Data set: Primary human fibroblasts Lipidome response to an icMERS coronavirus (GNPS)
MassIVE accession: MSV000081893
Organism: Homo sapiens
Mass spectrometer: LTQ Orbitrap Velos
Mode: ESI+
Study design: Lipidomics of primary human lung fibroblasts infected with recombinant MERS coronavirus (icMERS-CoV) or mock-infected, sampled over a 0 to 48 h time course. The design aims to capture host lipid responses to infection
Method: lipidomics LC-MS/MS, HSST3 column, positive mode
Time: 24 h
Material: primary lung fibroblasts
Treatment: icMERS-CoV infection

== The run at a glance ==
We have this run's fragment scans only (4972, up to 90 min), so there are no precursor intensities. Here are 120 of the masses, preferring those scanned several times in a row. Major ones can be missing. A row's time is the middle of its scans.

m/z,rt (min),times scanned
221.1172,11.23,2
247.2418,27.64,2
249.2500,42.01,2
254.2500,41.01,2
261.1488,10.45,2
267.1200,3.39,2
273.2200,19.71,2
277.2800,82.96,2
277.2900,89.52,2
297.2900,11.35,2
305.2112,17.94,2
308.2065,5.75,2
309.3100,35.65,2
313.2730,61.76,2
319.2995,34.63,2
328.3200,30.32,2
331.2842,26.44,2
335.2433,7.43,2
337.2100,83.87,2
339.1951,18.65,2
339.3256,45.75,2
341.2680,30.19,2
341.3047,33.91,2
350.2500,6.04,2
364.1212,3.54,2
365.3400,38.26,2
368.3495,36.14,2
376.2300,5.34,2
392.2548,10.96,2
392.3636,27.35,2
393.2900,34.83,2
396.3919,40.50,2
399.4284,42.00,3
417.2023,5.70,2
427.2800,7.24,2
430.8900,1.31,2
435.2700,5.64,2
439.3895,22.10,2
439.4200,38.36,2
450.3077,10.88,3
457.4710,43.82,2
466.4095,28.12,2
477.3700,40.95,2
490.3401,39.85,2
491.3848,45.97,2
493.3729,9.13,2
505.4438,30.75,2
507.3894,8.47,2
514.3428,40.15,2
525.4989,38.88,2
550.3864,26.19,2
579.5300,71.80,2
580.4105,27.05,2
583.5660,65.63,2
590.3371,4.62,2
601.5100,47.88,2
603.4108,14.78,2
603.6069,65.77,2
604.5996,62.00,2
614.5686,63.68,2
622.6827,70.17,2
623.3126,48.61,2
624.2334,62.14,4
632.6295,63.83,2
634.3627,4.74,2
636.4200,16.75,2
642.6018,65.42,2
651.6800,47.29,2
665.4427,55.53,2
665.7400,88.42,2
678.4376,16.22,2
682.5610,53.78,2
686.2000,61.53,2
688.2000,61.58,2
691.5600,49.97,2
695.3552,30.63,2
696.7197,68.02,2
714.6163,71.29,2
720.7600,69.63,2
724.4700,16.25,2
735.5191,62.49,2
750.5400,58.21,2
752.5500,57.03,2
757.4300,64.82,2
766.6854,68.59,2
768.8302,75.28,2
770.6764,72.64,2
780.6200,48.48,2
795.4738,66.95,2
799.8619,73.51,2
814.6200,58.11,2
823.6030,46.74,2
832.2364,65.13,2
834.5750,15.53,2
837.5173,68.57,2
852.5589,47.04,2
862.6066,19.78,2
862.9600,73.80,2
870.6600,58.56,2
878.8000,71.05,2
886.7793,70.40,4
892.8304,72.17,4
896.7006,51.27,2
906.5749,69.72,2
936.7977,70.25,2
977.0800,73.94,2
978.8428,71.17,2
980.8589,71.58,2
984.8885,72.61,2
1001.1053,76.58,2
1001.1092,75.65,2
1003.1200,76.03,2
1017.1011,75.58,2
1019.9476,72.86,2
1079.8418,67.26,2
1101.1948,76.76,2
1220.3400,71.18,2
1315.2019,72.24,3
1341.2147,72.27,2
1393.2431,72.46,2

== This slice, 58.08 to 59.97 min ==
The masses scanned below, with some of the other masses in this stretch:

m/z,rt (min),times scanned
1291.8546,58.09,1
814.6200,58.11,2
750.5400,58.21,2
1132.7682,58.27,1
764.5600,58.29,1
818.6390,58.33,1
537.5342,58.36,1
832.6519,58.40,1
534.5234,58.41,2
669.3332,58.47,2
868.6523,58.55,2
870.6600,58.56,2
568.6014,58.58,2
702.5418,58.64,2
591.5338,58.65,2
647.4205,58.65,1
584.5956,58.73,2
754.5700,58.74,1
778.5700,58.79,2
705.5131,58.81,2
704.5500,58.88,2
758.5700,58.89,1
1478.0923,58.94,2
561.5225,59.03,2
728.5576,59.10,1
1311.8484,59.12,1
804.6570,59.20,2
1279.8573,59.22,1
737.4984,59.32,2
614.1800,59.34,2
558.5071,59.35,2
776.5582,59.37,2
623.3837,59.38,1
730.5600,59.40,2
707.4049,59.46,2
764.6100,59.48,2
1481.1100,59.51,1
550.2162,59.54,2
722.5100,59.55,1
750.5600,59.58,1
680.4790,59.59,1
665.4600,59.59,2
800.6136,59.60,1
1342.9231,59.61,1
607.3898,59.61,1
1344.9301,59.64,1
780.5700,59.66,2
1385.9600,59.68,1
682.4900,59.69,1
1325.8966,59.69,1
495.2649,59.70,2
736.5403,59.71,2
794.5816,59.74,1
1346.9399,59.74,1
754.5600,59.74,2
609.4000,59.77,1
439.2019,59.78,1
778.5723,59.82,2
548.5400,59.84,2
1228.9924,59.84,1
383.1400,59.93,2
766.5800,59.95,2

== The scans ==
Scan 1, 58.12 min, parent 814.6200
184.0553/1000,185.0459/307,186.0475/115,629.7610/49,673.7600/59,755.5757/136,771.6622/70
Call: Best ion formula, uncertain: C46H87NO8P+. What was isolated is the M+2 isotope of that ion.

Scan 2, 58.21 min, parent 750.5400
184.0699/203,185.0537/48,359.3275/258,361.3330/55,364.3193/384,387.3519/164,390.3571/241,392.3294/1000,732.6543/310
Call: Best ion formula, uncertain: C43H77NO7P+. (p = 0.57)

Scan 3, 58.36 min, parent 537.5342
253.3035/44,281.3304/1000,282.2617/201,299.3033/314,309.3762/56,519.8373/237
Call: The ion is C34H69N2O2+. A better scan would help confirm this. Much of the strong signal is not assigned to this ion.

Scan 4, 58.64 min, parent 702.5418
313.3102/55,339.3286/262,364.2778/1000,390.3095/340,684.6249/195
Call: Best ion formula, uncertain: C39H77NO7P+. A better scan would help confirm this. (p = 0.70)

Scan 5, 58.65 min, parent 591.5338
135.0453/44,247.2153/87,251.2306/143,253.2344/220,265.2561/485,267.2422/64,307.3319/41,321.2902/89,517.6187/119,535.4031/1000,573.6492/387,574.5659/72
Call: Best ion formula, uncertain: C38H71O4+.

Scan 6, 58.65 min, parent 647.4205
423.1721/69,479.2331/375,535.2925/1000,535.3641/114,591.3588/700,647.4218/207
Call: Mass differences fit C4H8 to 591.3588. Formula candidates: C41H60O4P+, score 0.11. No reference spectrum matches.

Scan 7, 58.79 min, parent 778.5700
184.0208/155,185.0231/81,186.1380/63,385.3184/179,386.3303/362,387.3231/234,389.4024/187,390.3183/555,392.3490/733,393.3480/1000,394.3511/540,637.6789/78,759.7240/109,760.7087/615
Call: The ion is C45H81NO7P+. (p = 0.95) Class: Glycerophospholipids. A better scan would help confirm this.

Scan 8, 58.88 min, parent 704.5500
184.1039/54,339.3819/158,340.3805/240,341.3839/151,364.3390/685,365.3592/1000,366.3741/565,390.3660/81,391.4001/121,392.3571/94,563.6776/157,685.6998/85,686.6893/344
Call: Best ion formula, uncertain: C39H77NO7P+. What was isolated is the M+2 isotope of that ion.

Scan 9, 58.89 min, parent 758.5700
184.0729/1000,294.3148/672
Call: Ion C42H81NO8P+, likely [M+H]+ of C42H80NO8P; structure open. (p = 0.81) Class: Glycerophospholipids.

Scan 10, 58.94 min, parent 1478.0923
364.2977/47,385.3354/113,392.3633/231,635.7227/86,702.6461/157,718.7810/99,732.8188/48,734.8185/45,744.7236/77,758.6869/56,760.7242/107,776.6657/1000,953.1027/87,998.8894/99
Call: The ion is C82H156N2NaO14P2+. This ion alone may not settle the call. Much of the strong signal is not assigned to this ion.

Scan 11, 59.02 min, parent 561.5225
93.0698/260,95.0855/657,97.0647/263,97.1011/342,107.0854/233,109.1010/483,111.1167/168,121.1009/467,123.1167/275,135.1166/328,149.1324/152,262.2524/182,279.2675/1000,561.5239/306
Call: Ion C37H69O3+, likely [M+H]+ of C37H68O3; structure open. (p = 0.81)

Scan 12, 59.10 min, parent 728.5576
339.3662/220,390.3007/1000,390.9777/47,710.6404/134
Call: Ion C41H79NO7P+, likely [M+H]+ of C41H78NO7P; structure open. (p = 0.92) Class: Glycerophospholipids. A better scan would help confirm this.

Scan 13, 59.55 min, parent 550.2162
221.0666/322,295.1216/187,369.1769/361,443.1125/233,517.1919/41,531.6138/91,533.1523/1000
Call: Likely siloxane background ion. A better scan would help confirm this. (p = 0.93)

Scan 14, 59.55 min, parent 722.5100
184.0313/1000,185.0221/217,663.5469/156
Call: Formula candidates: C41H73NO7P+, score 0.17. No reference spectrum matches.

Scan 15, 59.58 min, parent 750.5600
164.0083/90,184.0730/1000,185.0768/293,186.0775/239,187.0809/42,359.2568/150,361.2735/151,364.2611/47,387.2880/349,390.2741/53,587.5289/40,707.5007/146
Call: Best ion formula, uncertain: C40H81NO9P+. This ion alone may not settle the call. (p = 0.51)

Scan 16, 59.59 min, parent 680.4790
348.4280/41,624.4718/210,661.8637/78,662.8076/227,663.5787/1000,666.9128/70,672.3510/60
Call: The ion is C42H67NO4P+. This ion alone may not settle the call. Much of the strong signal is not assigned to this ion.

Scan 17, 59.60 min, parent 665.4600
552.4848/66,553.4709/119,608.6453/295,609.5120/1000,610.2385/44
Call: The ion is C42H64O4P+. What was isolated is the M+2 isotope of that ion.

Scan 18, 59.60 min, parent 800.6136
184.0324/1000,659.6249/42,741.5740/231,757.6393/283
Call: Probably PE 40:2, C45H86NO8P, as [M+H]+. (p = 0.71)

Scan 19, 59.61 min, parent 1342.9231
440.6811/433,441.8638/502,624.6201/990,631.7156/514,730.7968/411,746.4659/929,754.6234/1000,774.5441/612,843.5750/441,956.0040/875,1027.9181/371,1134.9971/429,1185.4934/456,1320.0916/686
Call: The ion is C84H130NO8P2+. This ion alone may not settle the call. Much of the strong signal is not assigned to this ion.

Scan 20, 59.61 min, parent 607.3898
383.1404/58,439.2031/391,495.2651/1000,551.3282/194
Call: Mass differences fit C4H8 to 551.3282. Ion C38H56O4P+, likely [M+H]+ of C38H55O4P; structure open. (p = 0.88). Class: Organic phosphoric acids and derivatives.
Ranked candidates for C38H55O4P [M+H]+:
  CC(C)(C)c1ccc(OP(=O)(Oc2ccc(C(C)(C)C)cc2C(C)(C)C)Oc2ccc(C(C)(C)C)cc2C(C)(C)C)cc1 (in silico): 16%
  (2-tert-butylphenyl) bis(2,4-ditert-butylphenyl) phosphate, CC(C)(C)c1ccc(OP(=O)(Oc2ccccc2C(C)(C)C)Oc2ccc(C(C)(C)C)cc2C(C)(C)C)c(C(C)(C)C)c1: 4%
  something else: 80%

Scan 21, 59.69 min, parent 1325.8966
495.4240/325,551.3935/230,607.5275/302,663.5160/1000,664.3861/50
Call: Best ion formula, uncertain: C84H127O8P2+. This ion alone may not settle the call. Much of the strong signal is not assigned to this ion.

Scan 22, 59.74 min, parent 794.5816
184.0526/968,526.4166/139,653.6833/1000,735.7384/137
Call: Best ion formula, uncertain: C44H86KNO6P+. This ion alone may not settle the call. Much of the strong signal is not assigned to this ion.

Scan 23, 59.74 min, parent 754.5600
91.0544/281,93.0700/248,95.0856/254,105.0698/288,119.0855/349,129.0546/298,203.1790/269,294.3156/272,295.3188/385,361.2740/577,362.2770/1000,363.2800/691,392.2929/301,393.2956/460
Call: Small ions: 95.0856 C7H11+, 93.0700 C7H9+, 91.0544 C7H7+. Possible markers: 91.0544 (benzyl or tropylium). Formula: undetermined. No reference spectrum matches.

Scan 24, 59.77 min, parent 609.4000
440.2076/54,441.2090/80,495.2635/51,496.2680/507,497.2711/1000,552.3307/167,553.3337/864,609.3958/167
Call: Formula candidates: C34H57O9+, score 0.09. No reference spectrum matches.

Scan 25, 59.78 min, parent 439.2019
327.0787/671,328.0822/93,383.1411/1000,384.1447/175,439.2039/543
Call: Mass differences fit C4H8 to 383.1411. Ion C26H32O4P+, likely [M+H]+ of C26H31O4P; structure open. (p = 0.78)

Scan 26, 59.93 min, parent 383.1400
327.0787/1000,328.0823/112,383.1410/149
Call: Mass differences fit C4H8 to 327.0787. Ion C22H24O4P+, likely [M+H]+ of C22H23O4P; structure open. A better scan would help confirm this. (p = 0.92).
Ranked candidates for C22H23O4P [M+H]+:
  (2-tert-butylphenyl) diphenyl phosphate, CC(C)(C)c1ccccc1OP(=O)(Oc1ccccc1)Oc1ccccc1: 28%
  (4-tert-butylphenyl) diphenyl phosphate, CC(C)(C)c1ccc(OP(=O)(Oc2ccccc2)Oc2ccccc2)cc1: 20%
  something else: 52%

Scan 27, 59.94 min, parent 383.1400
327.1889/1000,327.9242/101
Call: The ion is C22H24O4P+. A better scan would help confirm this. Much of the strong signal is not assigned to this ion.

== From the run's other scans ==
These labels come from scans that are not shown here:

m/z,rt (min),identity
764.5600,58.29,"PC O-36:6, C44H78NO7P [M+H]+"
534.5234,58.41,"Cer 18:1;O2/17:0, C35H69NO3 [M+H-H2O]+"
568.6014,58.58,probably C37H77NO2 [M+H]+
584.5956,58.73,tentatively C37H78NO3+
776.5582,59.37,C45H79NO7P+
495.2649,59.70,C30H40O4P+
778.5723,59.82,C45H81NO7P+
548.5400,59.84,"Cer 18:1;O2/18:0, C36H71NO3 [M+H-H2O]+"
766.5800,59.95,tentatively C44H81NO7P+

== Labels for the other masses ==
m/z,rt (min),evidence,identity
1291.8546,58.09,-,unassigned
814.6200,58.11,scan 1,perhaps an isotope peak of C46H87NO8P+
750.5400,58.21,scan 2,tentatively C43H77NO7P+
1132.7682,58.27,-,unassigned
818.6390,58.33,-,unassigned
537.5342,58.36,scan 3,probably C34H69N2O2+ (the spectrum may be mixed)
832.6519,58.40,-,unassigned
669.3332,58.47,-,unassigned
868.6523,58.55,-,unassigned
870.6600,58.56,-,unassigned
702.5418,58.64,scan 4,tentatively C39H77NO7P+
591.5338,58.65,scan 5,tentatively C38H71O4+
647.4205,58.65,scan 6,unassigned
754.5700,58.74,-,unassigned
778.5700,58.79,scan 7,probably C45H81NO7P+
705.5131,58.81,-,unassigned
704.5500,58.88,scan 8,perhaps an isotope peak of C39H77NO7P+
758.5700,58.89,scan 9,probably C42H80NO8P [M+H]+
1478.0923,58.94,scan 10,probably C82H156N2NaO14P2+ (the spectrum may be mixed)
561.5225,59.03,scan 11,probably C37H68O3 [M+H]+
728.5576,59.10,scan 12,probably C41H78NO7P [M+H]+
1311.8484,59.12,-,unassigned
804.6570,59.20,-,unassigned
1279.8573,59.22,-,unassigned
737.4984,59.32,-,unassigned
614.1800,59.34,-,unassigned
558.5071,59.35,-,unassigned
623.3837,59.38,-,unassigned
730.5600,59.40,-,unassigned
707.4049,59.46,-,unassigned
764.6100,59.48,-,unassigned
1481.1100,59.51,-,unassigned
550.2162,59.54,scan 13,probably a siloxane background ion
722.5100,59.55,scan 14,unassigned
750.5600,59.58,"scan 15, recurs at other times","tentatively C40H81NO9P+ (perhaps background, or a peak's tail)"
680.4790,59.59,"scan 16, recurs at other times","probably C42H67NO4P+ (the spectrum may be mixed) (perhaps background, or a peak's tail)"
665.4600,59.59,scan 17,perhaps an isotope peak of C42H64O4P+
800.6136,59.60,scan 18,"likely PE 40:2, C45H86NO8P [M+H]+"
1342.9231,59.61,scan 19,probably C84H130NO8P2+ (the spectrum may be mixed)
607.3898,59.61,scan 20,probably C38H55O4P [M+H]+
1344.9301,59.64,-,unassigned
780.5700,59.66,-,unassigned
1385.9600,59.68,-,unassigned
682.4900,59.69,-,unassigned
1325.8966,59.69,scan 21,tentatively C84H127O8P2+ (the spectrum may be mixed)
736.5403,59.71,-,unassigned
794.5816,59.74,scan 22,tentatively C44H86KNO6P+ (the spectrum may be mixed)
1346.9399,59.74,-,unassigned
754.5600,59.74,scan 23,unassigned
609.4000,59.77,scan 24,unassigned
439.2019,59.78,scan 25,probably C26H31O4P [M+H]+
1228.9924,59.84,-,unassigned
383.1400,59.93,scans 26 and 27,probably C22H23O4P [M+H]+